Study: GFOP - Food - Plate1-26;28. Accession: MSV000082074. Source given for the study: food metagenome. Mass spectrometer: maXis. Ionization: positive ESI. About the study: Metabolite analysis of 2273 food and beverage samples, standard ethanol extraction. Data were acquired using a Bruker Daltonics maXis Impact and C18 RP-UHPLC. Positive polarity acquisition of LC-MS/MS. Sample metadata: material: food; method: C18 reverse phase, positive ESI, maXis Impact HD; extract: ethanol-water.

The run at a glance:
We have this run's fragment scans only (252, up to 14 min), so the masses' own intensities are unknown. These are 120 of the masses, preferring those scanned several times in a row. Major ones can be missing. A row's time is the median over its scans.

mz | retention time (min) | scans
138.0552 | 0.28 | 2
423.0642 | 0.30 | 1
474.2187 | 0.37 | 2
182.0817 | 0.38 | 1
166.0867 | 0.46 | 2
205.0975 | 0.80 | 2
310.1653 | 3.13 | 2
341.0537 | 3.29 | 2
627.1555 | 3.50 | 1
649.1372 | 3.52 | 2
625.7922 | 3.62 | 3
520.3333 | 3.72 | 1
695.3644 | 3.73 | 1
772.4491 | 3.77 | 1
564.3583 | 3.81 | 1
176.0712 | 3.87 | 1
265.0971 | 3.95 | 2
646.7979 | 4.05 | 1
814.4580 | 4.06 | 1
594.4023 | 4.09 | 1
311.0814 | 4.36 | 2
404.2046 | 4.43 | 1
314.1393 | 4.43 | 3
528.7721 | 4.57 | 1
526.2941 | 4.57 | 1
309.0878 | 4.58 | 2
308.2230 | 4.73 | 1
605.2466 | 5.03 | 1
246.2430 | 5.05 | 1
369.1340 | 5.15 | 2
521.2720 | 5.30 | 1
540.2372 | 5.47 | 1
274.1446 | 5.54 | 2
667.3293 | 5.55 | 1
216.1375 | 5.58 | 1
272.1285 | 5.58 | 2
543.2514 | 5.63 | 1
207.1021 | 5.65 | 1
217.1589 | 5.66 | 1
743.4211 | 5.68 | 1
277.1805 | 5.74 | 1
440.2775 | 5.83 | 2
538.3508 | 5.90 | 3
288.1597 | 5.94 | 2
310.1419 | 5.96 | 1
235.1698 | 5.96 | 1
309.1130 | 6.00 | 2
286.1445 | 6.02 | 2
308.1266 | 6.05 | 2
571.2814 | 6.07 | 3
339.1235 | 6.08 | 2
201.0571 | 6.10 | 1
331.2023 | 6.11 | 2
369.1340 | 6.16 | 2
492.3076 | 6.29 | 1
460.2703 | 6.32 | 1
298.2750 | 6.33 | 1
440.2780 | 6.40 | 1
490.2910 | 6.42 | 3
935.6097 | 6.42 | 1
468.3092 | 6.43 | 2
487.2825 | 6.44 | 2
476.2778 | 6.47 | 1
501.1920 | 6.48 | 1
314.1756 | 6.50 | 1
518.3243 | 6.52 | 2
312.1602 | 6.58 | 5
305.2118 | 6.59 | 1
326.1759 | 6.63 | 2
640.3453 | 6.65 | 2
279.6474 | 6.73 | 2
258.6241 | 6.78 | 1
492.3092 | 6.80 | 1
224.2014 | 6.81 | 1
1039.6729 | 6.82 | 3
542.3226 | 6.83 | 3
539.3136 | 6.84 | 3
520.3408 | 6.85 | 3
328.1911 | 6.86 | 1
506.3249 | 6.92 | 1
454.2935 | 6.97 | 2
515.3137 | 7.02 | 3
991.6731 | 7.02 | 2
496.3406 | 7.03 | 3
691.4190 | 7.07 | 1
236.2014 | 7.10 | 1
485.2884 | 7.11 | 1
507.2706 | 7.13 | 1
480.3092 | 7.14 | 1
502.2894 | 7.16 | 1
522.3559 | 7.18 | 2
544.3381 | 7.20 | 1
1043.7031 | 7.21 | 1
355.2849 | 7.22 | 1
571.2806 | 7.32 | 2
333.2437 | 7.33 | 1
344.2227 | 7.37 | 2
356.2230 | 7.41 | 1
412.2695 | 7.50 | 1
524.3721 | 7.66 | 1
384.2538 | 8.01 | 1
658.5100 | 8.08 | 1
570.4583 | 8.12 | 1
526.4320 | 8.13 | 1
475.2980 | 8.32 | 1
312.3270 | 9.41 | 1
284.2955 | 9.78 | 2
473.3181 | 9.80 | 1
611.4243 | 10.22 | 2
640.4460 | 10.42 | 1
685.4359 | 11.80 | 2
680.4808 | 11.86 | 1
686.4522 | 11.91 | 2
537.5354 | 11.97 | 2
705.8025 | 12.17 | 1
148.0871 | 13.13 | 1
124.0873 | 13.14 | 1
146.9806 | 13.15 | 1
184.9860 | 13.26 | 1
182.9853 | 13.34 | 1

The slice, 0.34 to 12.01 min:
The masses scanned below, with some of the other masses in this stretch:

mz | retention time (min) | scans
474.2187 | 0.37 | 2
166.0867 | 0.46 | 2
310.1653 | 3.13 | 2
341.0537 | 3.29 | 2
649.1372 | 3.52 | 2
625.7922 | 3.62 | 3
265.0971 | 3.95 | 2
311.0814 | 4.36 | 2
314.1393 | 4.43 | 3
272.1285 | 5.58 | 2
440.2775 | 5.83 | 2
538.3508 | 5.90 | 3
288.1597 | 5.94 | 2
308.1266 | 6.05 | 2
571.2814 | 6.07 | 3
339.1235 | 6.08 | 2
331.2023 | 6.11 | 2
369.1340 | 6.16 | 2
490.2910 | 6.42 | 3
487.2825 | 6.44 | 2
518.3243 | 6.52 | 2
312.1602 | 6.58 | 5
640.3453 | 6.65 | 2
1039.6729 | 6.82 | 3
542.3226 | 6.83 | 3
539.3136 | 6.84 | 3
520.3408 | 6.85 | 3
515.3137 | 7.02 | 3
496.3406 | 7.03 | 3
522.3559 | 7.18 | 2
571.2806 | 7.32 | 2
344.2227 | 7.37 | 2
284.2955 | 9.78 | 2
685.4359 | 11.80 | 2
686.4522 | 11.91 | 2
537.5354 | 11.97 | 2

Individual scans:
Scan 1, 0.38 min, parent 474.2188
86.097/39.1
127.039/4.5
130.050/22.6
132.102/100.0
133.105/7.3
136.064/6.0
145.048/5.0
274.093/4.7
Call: By mass alone: 132.102 C6H14NO2+, 130.050 C5H8NO3+.

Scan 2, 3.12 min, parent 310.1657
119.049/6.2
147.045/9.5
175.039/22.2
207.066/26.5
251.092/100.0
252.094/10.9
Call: The ion is C16H24NO5+. Class: Cinnamic acids and derivatives. A better scan would help confirm this.
Assigned peaks:
  119.049: C8H7O+
  147.045: C9H7O2+
  207.066: C11H11O4+
  251.092: C13H15O5+

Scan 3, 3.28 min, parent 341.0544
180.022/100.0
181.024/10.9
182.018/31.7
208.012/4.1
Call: Tentative formulas, best first: C13H14N2O7P+, score 0.29.

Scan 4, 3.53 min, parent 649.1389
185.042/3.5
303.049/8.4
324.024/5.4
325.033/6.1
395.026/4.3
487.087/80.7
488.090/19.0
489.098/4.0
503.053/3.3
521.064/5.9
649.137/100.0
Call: [M+Na]+ of C27H30O17; a weak lead is q-Gal-glu, O=c1c(OC2OC(CO)C(O)C(O)C2O)c(-c2ccc(O)c(O)c2)oc2cc(OC3OC(CO)C(O)C(O)C3O)cc(O)c12 or something close to it. Class: Flavonoids.
Assigned peaks:
  185.042: C6H10NaO5+
  303.049: C13H12NaO7+
  325.033: C15H10NaO7+
  395.026: C16H11O12+
  487.087: C21H20NaO12+
  649.137: C27H30NaO17+ (precursor)
Possible structures for C27H30O17 [M+Na]+ (probability):
  q-Gal-glu, O=c1c(OC2OC(CO)C(O)C(O)C2O)c(-c2ccc(O)c(O)c2)oc2cc(OC3OC(CO)C(O)C(O)C3O)cc(O)c12 (10%)
  not listed (90%)

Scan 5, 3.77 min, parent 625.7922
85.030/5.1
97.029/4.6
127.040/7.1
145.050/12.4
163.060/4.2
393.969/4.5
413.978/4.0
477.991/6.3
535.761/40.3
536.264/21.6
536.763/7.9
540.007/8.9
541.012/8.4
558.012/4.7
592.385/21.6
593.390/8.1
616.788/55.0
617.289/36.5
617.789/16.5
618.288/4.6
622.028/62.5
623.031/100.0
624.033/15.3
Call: By mass alone: 145.050 C6H9O4+, 127.040 C6H7O3+.

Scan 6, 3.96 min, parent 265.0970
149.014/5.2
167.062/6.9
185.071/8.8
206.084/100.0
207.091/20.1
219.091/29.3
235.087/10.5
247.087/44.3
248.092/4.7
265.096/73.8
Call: Likely Perlolyrine, OCc1ccc(-c2nccc3c2[nH]c2ccccc23)o1 (C16H12N2O2, [M+H]+).
Assigned peaks:
  185.071: C11H9N2O+
  206.084: C14H10N2+•
  235.087: C15H11N2O+
  247.087: C16H11N2O+
  265.096: C16H13N2O2+ (precursor)
Possible structures for C16H12N2O2 [M+H]+ (probability):
  Perlolyrine, OCc1ccc(-c2nccc3c2[nH]c2ccccc23)o1 (74%)
  not listed (26%)

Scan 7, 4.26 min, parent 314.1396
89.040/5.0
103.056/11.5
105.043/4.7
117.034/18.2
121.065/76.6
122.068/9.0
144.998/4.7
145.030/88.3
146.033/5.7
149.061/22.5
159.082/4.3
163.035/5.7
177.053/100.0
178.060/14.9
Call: The ion is C18H20NO4+. A better scan would help confirm this.
Assigned peaks:
  117.034: C8H5O+
  121.065: C8H9O+
  145.030: C9H5O2+
  149.061: C9H9O2+
  159.082: C11H11O+

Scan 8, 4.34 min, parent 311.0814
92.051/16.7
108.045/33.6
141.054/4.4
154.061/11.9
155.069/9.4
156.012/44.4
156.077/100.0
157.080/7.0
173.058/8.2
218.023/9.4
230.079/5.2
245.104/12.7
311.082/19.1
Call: Likely Sulfadimethoxine, COc1cc(NS(=O)(=O)c2ccc(N)cc2)nc(OC)n1 (C12H14N4O4S, [M+H]+). Class: Benzene and substituted derivatives.
Assigned peaks:
  92.051: C6H6N+
  108.045: C6H6NO+
  154.061: C6H8N3O2+
  156.012: C6H6NO2S+
  156.077: C6H10N3O2+
  218.023: C6H8N3O4S+
  245.104: C12H13N4O2+
  311.082: C12H15N4O4S+ (precursor)
Possible structures for C12H14N4O4S [M+H]+ (probability):
  Sulfadimethoxine, COc1cc(NS(=O)(=O)c2ccc(N)cc2)nc(OC)n1 (79%)
  sulphamoprine, COc1cc(OC)nc(NS(=O)(=O)c2ccc(N)cc2)n1 (9%)
  Sulfadoxine, COc1ncnc(NS(=O)(=O)c2ccc(N)cc2)c1OC (5%)
  not listed (7%)

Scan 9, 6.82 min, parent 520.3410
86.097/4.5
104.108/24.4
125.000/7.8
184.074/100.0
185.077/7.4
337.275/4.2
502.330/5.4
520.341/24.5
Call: Level 3: LPC 18:2 | C26H50NO7P | [M+H]+.
Assigned peaks:
  86.097: C5H12N+
  104.108: C5H14NO+
  125.000: C2H6O4P+
  184.074: C5H15NO4P+
  337.275: C21H37O3+
  502.330: C26H49NO6P+
  520.341: C26H51NO7P+ (precursor)

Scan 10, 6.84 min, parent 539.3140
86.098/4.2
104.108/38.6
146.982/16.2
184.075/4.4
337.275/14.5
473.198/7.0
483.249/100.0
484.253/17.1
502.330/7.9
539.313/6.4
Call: Ion formula probably C29H48O7P+. This ion alone may not settle the call.

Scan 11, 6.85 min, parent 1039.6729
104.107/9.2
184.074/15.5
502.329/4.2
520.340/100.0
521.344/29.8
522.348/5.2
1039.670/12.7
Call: Appears at about the same time as scan 9, and the two masses fit one molecule, C26H50NO7P, as [M+H]+ there and [2M+H]+ here. That would make the ion C52H101N2O14P2+.

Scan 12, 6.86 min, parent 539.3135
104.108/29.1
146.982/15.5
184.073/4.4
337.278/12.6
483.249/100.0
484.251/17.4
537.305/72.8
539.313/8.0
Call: Ion formula probably C29H48O7P+. This ion alone may not settle the call. Much of the strong signal is not assigned to this ion.

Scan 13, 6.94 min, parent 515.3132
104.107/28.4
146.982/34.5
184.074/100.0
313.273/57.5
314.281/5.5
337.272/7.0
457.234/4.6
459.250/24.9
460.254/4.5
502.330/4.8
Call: Precursor loses C4H8 to 459.250. By mass alone: 104.107 C5H14NO+.

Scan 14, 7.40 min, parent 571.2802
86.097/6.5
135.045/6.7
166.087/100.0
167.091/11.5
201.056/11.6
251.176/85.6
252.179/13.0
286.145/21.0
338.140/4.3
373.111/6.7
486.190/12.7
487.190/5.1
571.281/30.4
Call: Likely formula C34H38N2O6 ([M+H]+, ion C34H39N2O6+).
Assigned peaks:
  86.097: C5H12N+
  135.045: C8H7O2+
  166.087: C9H12NO2+
  251.176: C14H23N2O2+
  286.145: C17H20NO3+
  338.140: C20H20NO4+
  571.281: C34H39N2O6+ (precursor)
Possible structures for C34H38N2O6 [M+H]+ (probability):
  O=C(C1C(C=Cc2ccc3c(c2)OCO3)C(C=Cc2ccc3c(c2)OCO3)C1C(=O)N1CCCCC1)N1CCCCC1 (18%)
  O=C(C1C(C=CC=Cc2ccc3c(c2)OCO3)C(c2ccc3c(c2)OCO3)C1C(=O)N1CCCCC1)N1CCCCC1 (in silico) (5%)
  not listed (77%)

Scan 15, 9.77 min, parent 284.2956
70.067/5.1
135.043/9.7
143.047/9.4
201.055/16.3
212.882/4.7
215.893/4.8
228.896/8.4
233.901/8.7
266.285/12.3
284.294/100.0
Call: Ion formula probably C18H38NO+.

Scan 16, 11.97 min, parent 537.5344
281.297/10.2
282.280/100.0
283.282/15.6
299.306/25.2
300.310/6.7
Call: [M+H]+ of C34H68N2O2; a weak lead is N-[2-(hexadecanoylamino)ethyl]hexadecanamide, CCCCCCCCCCCCCCCC(=O)NCCNC(=O)CCCCCCCCCCCCCCC or something close to it. Class: Fatty Acyls.
Assigned peaks:
  282.280: C18H36NO+
  299.306: C18H39N2O+

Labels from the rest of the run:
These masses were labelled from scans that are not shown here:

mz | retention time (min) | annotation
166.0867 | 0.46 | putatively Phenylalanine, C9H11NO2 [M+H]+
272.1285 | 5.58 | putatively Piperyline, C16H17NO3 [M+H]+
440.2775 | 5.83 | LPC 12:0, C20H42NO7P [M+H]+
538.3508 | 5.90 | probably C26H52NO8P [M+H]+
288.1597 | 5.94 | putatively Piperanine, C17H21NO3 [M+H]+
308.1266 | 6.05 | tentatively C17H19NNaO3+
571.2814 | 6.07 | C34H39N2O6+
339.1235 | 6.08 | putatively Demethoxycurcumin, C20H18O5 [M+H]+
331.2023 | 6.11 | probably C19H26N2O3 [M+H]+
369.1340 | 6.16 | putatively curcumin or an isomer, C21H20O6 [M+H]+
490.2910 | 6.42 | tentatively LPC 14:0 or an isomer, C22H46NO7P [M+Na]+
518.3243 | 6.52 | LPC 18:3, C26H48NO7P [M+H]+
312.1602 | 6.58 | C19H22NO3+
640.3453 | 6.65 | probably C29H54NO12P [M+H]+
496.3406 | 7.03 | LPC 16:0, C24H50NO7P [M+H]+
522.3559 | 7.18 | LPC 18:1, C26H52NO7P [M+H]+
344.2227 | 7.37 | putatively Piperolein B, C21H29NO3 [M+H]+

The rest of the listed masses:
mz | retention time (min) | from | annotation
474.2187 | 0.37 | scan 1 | unknown
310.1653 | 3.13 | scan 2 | probably C16H24NO5+
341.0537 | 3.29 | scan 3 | unknown
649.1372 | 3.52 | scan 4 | tentatively q-Gal-glu or an isomer, C27H30O17 [M+Na]+
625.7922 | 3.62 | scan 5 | unknown
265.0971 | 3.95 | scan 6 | likely Perlolyrine, C16H12N2O2 [M+H]+
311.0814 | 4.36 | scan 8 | likely Sulfadimethoxine, C12H14N4O4S [M+H]+, often an added standard
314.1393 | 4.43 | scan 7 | probably C18H20NO4+
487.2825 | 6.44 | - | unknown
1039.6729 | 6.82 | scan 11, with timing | probably [2M+H]+ of the molecule that gives 520.3408 (LPC 18:2)
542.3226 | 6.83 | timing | probably [M+Na]+ of the molecule that gives 520.3408 (LPC 18:2)
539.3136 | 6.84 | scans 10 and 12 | tentatively C29H48O7P+
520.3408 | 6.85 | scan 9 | LPC 18:2, C26H50NO7P [M+H]+
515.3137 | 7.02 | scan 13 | unknown
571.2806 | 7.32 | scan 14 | probably C34H38N2O6 [M+H]+
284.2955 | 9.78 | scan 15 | tentatively C18H38NO+
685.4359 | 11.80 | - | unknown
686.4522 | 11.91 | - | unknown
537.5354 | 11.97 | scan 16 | tentatively N-[2-(hexadecanoylamino)ethyl]hexadecanamide or an isomer, C34H68N2O2 [M+H]+, usually a lab contaminant

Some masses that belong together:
- At 6.85 min, 3 masses probably come from one molecule, LPC 18:2 (C26H50NO7P): 520.3408 [M+H]+, 542.3226 [M+Na]+ and 1039.6729 [2M+H]+.